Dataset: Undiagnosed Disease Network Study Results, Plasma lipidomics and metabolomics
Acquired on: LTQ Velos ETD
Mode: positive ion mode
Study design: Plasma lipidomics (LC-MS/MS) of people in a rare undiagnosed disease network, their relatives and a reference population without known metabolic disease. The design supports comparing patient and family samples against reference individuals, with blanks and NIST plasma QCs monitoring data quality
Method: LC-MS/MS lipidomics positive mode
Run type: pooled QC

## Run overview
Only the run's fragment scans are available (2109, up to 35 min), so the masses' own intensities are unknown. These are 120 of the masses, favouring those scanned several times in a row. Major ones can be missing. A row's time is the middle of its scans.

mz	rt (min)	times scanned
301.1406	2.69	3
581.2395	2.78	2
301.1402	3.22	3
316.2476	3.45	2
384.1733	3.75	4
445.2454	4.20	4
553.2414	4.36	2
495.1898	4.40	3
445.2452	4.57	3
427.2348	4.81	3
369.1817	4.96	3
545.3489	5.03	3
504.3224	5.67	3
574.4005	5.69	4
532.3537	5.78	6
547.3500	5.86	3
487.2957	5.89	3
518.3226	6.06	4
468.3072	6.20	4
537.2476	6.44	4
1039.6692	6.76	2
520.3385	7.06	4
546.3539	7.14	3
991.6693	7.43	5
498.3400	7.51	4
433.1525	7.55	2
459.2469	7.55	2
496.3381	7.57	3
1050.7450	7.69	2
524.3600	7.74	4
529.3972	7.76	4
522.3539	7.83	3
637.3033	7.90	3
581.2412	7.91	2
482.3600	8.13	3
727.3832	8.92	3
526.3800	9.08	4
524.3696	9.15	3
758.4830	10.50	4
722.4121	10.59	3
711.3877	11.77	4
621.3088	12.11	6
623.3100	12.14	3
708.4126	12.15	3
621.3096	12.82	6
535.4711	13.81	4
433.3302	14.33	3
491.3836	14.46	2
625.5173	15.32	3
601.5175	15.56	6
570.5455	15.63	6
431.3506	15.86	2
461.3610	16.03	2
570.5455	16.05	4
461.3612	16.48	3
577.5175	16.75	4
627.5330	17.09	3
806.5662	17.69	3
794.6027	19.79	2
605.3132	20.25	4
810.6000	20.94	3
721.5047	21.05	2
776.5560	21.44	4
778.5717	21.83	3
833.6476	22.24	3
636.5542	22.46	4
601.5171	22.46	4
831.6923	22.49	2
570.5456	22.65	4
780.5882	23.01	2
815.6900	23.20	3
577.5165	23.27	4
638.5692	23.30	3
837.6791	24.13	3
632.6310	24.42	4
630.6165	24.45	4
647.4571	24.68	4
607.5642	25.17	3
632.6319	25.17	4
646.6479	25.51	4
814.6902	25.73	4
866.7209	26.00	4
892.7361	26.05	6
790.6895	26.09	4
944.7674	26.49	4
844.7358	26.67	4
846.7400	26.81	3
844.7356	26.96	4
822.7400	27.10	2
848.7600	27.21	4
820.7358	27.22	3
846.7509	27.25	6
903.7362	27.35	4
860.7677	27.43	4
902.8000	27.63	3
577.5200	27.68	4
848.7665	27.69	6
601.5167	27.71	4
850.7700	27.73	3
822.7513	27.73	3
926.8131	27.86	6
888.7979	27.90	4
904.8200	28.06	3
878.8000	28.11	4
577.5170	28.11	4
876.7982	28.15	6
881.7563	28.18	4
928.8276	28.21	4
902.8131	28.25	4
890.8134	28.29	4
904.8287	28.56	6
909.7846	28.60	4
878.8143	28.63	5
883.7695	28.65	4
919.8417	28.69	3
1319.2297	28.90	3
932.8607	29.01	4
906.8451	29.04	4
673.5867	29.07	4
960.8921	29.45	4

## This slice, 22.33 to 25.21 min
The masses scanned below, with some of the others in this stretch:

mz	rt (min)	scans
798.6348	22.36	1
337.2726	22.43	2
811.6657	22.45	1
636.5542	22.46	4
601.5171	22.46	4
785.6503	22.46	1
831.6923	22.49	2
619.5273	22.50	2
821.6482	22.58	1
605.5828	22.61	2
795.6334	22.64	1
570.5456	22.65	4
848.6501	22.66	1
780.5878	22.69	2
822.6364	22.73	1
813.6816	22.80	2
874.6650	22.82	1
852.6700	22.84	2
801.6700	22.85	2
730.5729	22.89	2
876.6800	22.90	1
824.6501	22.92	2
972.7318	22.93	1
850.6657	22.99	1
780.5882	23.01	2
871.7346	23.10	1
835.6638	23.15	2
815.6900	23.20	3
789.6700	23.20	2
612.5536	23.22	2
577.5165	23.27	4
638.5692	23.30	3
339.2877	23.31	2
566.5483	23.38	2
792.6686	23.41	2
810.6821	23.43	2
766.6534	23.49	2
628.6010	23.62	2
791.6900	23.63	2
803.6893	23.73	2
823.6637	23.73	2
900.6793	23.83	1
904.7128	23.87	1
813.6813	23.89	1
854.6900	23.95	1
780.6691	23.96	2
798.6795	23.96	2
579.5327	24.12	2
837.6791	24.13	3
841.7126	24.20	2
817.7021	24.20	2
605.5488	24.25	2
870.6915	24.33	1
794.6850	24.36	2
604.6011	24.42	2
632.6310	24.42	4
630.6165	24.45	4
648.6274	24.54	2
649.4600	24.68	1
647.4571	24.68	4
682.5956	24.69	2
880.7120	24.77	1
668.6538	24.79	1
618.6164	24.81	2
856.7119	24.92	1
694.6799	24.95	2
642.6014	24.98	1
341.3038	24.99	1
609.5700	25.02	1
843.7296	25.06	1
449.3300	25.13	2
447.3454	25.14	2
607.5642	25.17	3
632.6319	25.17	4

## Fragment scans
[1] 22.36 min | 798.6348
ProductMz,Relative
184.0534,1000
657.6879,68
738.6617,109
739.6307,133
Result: Best ion formula, uncertain: C46H89NO7P+. A better scan would help confirm this.

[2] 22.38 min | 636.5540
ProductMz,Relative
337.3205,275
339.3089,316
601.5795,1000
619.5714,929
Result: Best ion formula, uncertain: C39H74NO5+. A better scan would help confirm this. Much of the strong signal is not assigned to this ion.

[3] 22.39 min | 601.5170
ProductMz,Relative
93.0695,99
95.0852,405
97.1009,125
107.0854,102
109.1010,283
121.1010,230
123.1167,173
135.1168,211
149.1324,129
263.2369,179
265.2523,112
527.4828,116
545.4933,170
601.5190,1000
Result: Best ion formula, uncertain: C39H69O4+.

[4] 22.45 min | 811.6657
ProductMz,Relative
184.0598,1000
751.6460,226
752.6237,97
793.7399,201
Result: Losses from the precursor: C2H4O2 to 751.6460. Composition C47H92N2O6P+; not identified further. A better scan would help confirm this.

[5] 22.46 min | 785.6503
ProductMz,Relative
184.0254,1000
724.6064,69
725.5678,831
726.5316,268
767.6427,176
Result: Losses from the precursor: H2O to 767.6427. Best ion formula, uncertain: C45H90N2O6P+. A better scan would help confirm this.

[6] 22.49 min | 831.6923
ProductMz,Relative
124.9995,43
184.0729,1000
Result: C47H96N2O7P+; most likely C47H95N2O7P as [M+H]+. No structure assigned.

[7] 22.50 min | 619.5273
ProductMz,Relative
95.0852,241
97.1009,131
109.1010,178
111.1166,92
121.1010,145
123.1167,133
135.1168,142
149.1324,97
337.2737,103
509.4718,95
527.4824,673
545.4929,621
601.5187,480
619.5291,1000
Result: Composition C39H71O5+; not identified further.

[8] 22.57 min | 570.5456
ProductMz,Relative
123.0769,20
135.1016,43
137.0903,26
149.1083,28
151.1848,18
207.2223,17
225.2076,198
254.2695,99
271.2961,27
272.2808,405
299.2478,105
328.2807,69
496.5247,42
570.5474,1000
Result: Best ion formula, uncertain: C35H72NO4+. A better scan would help confirm this.

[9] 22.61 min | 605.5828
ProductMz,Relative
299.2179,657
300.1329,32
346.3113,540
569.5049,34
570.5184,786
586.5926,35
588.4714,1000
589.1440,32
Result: Reads as inorganic or metal-containing ion. A better scan would help confirm this.

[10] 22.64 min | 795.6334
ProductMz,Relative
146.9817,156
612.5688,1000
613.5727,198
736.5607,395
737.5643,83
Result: Losses from the precursor: C3H9N to 736.5607. C44H89N2NaO6P+; most likely C44H89N2O6P as [M+Na]+. No structure assigned. Class: Sphingolipids.

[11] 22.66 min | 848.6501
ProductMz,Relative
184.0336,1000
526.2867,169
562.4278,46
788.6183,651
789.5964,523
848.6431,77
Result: Best ion formula, uncertain: C50H91NO7P+. A better scan would help confirm this. Much of the strong signal is not assigned to this ion.

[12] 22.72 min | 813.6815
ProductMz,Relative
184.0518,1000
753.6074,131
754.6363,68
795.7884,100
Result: Best ion formula, uncertain: C47H94N2O6P+.

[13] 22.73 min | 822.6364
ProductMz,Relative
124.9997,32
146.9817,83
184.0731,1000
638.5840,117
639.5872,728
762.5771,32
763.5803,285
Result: Peaks explained: 639.5872 C47H75+, 638.5840 C43H76NO2+, 184.0731 C5H15NO4P+. A weak lead: PC O-40:5, C48H88NO7P, [M+H]+.

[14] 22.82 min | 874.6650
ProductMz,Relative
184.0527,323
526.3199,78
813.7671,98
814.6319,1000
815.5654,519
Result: Best ion formula, uncertain: C52H93NO7P+. A better scan would help confirm this. Much of the strong signal is not assigned to this ion.

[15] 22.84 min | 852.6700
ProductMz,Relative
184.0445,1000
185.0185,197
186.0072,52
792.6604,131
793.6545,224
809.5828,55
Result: Best ion formula, uncertain: C50H93NO7P+. What was isolated is the M+2 isotope of that ion.

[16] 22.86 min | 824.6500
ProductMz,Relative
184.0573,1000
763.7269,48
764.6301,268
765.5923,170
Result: Losses from the precursor: C2H4O2 to 764.6301. Best ion formula, uncertain: C48H91NO7P+. A better scan would help confirm this.

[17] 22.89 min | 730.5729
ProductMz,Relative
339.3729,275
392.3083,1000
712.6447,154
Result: Composition C41H81NO7P+; not identified further. Class: Glycerophospholipids. A better scan would help confirm this.

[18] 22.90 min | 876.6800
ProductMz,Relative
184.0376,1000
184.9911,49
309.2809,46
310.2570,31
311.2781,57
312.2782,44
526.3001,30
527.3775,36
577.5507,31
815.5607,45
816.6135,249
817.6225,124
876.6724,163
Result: Likely the lipid PC O-44:6 (C52H94NO7P, [M+H]+). A better scan would help confirm this.

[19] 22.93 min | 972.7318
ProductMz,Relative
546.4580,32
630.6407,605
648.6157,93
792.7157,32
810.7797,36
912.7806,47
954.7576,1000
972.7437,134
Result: Best ion formula, uncertain: C54H102NO13+. A better scan would help confirm this. Much of the strong signal is not assigned to this ion.

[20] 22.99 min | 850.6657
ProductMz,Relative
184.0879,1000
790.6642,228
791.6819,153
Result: Likely the lipid PC O-42:5 (C50H92NO7P, [M+H]+). A better scan would help confirm this.

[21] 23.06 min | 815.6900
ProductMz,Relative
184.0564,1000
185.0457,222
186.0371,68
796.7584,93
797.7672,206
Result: Best ion formula, uncertain: C47H94N2O6P+. What was isolated is the M+2 isotope of that ion.

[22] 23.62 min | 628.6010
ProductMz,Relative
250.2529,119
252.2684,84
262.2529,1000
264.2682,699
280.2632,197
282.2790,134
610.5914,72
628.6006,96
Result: Composition C42H78NO2+; not identified further. Class: Sphingolipids.

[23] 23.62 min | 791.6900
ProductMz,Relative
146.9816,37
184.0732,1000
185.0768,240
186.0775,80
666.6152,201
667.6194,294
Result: A weak lead: SM 40:0;O2, C45H93N2O6P, [M+H]+. What was isolated is the M+2 isotope of that ion.

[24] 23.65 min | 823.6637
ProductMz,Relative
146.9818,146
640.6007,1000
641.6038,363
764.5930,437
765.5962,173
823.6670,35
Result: Losses from the precursor: C3H9N to 764.5930. C46H93N2NaO6P+; most likely C46H93N2O6P as [M+Na]+. No structure assigned. Class: Sphingolipids.

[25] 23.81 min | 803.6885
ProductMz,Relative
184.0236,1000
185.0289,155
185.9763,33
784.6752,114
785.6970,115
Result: Best ion formula, uncertain: C46H94N2O6P+. What was isolated is the M+2 isotope of that ion.

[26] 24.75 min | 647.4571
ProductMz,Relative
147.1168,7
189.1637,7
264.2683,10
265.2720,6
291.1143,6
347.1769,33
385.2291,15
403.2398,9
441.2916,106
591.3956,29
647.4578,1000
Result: C42H64O3P+; most likely C42H63O3P as [M+H]+. No structure assigned. Class: Benzene and substituted derivatives.
Ranked candidates for C42H63O3P [M+H]+:
Irgafos 168, CC(C)(C)c1ccc(OP(Oc2ccc(C(C)(C)C)cc2C(C)(C)C)Oc2ccc(C(C)(C)C)cc2C(C)(C)C)c(C(C)(C)C)c1 42%
tris(3,5-ditert-butylphenyl) phosphite, CC(C)(C)c1cc(OP(Oc2cc(C(C)(C)C)cc(C(C)(C)C)c2)Oc2cc(C(C)(C)C)cc(C(C)(C)C)c2)cc(C(C)(C)C)c1 3%
not listed 55%

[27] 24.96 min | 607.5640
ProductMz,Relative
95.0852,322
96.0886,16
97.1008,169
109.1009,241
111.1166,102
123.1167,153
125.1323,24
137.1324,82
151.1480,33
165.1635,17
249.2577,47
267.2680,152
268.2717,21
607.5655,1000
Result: Peaks explained: 123.1167 C9H15+, 109.1009 C8H13+, 97.1008 C7H13+, 95.0852 C7H11+. Composition C39H75O4+; not identified further. Class: Glycerolipids.

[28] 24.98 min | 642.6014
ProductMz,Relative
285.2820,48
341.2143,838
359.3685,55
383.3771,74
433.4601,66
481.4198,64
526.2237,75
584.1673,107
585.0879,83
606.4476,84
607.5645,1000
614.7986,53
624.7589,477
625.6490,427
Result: Losses from the precursor: H2O + NH3 to 607.5645. Best ion formula, uncertain: C39H80NO5+.

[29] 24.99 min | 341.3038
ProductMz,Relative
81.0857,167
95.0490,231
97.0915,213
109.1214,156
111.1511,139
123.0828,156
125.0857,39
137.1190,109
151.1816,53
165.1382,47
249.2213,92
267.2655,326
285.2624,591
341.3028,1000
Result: Best ion formula, uncertain: C21H41O3+. A better scan would help confirm this. Much of the strong signal is not assigned to this ion.

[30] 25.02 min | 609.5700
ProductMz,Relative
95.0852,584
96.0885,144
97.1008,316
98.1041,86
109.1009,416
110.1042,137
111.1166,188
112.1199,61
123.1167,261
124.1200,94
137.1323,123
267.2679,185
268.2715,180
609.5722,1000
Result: Small ions: 123.1167 C9H15+, 111.1166 C8H15+, 109.1009 C8H13+, 97.1008 C7H13+, 95.0852 C7H11+. Formula candidates: C41H73N2O+ 0.33. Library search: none.

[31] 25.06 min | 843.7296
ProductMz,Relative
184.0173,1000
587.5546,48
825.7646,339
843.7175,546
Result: Composition C49H100N2O6P+; not identified further. A better scan would help confirm this.

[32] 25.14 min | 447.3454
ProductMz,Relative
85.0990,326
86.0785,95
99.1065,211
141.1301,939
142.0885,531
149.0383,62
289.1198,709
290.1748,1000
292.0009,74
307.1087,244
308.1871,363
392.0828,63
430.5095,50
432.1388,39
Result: Best ion formula, uncertain: C28H47O4+. Much of the strong signal is not assigned to this ion.

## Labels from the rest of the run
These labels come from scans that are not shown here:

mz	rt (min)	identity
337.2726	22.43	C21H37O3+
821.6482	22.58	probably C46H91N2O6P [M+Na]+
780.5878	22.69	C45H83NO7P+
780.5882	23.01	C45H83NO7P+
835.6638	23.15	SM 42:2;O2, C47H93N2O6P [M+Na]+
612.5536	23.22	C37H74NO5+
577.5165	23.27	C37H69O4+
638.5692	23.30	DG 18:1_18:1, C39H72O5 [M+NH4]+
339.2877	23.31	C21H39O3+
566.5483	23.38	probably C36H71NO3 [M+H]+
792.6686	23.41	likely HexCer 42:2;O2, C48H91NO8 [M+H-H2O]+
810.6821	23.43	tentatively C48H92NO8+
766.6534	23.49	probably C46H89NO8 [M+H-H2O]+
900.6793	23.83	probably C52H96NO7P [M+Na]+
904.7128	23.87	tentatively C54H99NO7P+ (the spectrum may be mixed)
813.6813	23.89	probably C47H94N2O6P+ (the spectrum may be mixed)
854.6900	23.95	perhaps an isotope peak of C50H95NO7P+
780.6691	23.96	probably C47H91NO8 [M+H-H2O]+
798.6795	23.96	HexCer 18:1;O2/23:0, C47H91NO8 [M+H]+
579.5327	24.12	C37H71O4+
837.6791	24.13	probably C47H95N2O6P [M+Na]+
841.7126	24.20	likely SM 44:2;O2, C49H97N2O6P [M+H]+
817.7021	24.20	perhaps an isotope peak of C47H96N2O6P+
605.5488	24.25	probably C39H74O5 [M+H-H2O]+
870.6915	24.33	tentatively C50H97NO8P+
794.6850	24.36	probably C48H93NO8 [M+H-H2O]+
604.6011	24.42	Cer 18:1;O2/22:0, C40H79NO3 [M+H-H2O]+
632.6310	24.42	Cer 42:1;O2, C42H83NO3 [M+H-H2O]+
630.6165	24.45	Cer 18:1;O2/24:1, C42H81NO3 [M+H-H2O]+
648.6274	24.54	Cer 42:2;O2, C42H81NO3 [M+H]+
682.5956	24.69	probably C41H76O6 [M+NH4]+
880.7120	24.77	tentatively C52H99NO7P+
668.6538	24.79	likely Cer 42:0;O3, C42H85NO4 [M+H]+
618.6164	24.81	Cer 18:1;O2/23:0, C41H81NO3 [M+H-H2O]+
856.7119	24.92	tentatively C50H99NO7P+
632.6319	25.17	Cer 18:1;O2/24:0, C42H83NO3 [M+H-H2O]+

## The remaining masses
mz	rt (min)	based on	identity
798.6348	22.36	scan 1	tentatively C46H89NO7P+
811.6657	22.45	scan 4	probably C47H92N2O6P+
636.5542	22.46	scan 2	tentatively C39H74NO5+ (the spectrum may be mixed)
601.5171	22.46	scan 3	tentatively C39H69O4+
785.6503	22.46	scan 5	tentatively C45H90N2O6P+
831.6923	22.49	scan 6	probably C47H95N2O7P [M+H]+
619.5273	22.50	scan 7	C39H71O5+
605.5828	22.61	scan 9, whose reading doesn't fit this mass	not assigned
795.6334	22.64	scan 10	probably C44H89N2O6P [M+Na]+
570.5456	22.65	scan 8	tentatively C35H72NO4+
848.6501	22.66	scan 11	tentatively C50H91NO7P+ (the spectrum may be mixed)
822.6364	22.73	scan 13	tentatively PC O-40:5, C48H88NO7P [M+H]+
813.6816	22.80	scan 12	tentatively C47H94N2O6P+
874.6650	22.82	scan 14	tentatively C52H93NO7P+ (the spectrum may be mixed)
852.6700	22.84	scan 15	perhaps an isotope peak of C50H93NO7P+
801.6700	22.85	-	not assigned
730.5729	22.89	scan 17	probably C41H81NO7P+
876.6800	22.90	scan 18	likely PC O-44:6, C52H94NO7P [M+H]+
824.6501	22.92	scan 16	tentatively C48H91NO7P+
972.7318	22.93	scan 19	tentatively C54H102NO13+ (the spectrum may be mixed)
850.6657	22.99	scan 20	likely PC O-42:5, C50H92NO7P [M+H]+
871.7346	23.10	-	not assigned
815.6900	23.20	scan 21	perhaps an isotope peak of C47H94N2O6P+
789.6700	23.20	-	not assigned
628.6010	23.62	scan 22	C42H78NO2+
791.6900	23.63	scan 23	perhaps an isotope peak of C45H94N2O6P+
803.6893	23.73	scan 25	perhaps an isotope peak of C46H94N2O6P+
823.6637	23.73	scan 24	probably C46H93N2O6P [M+Na]+
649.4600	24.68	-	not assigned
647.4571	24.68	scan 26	probably C42H63O3P [M+H]+
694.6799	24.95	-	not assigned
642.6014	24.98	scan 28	tentatively C39H80NO5+
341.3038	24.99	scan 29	tentatively C21H41O3+ (the spectrum may be mixed)
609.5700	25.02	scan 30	not assigned
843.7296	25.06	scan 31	probably C49H100N2O6P+
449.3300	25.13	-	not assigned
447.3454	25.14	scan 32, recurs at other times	tentatively C28H47O4+ (the spectrum may be mixed) (perhaps background, or a peak's tail)
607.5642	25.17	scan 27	C39H75O4+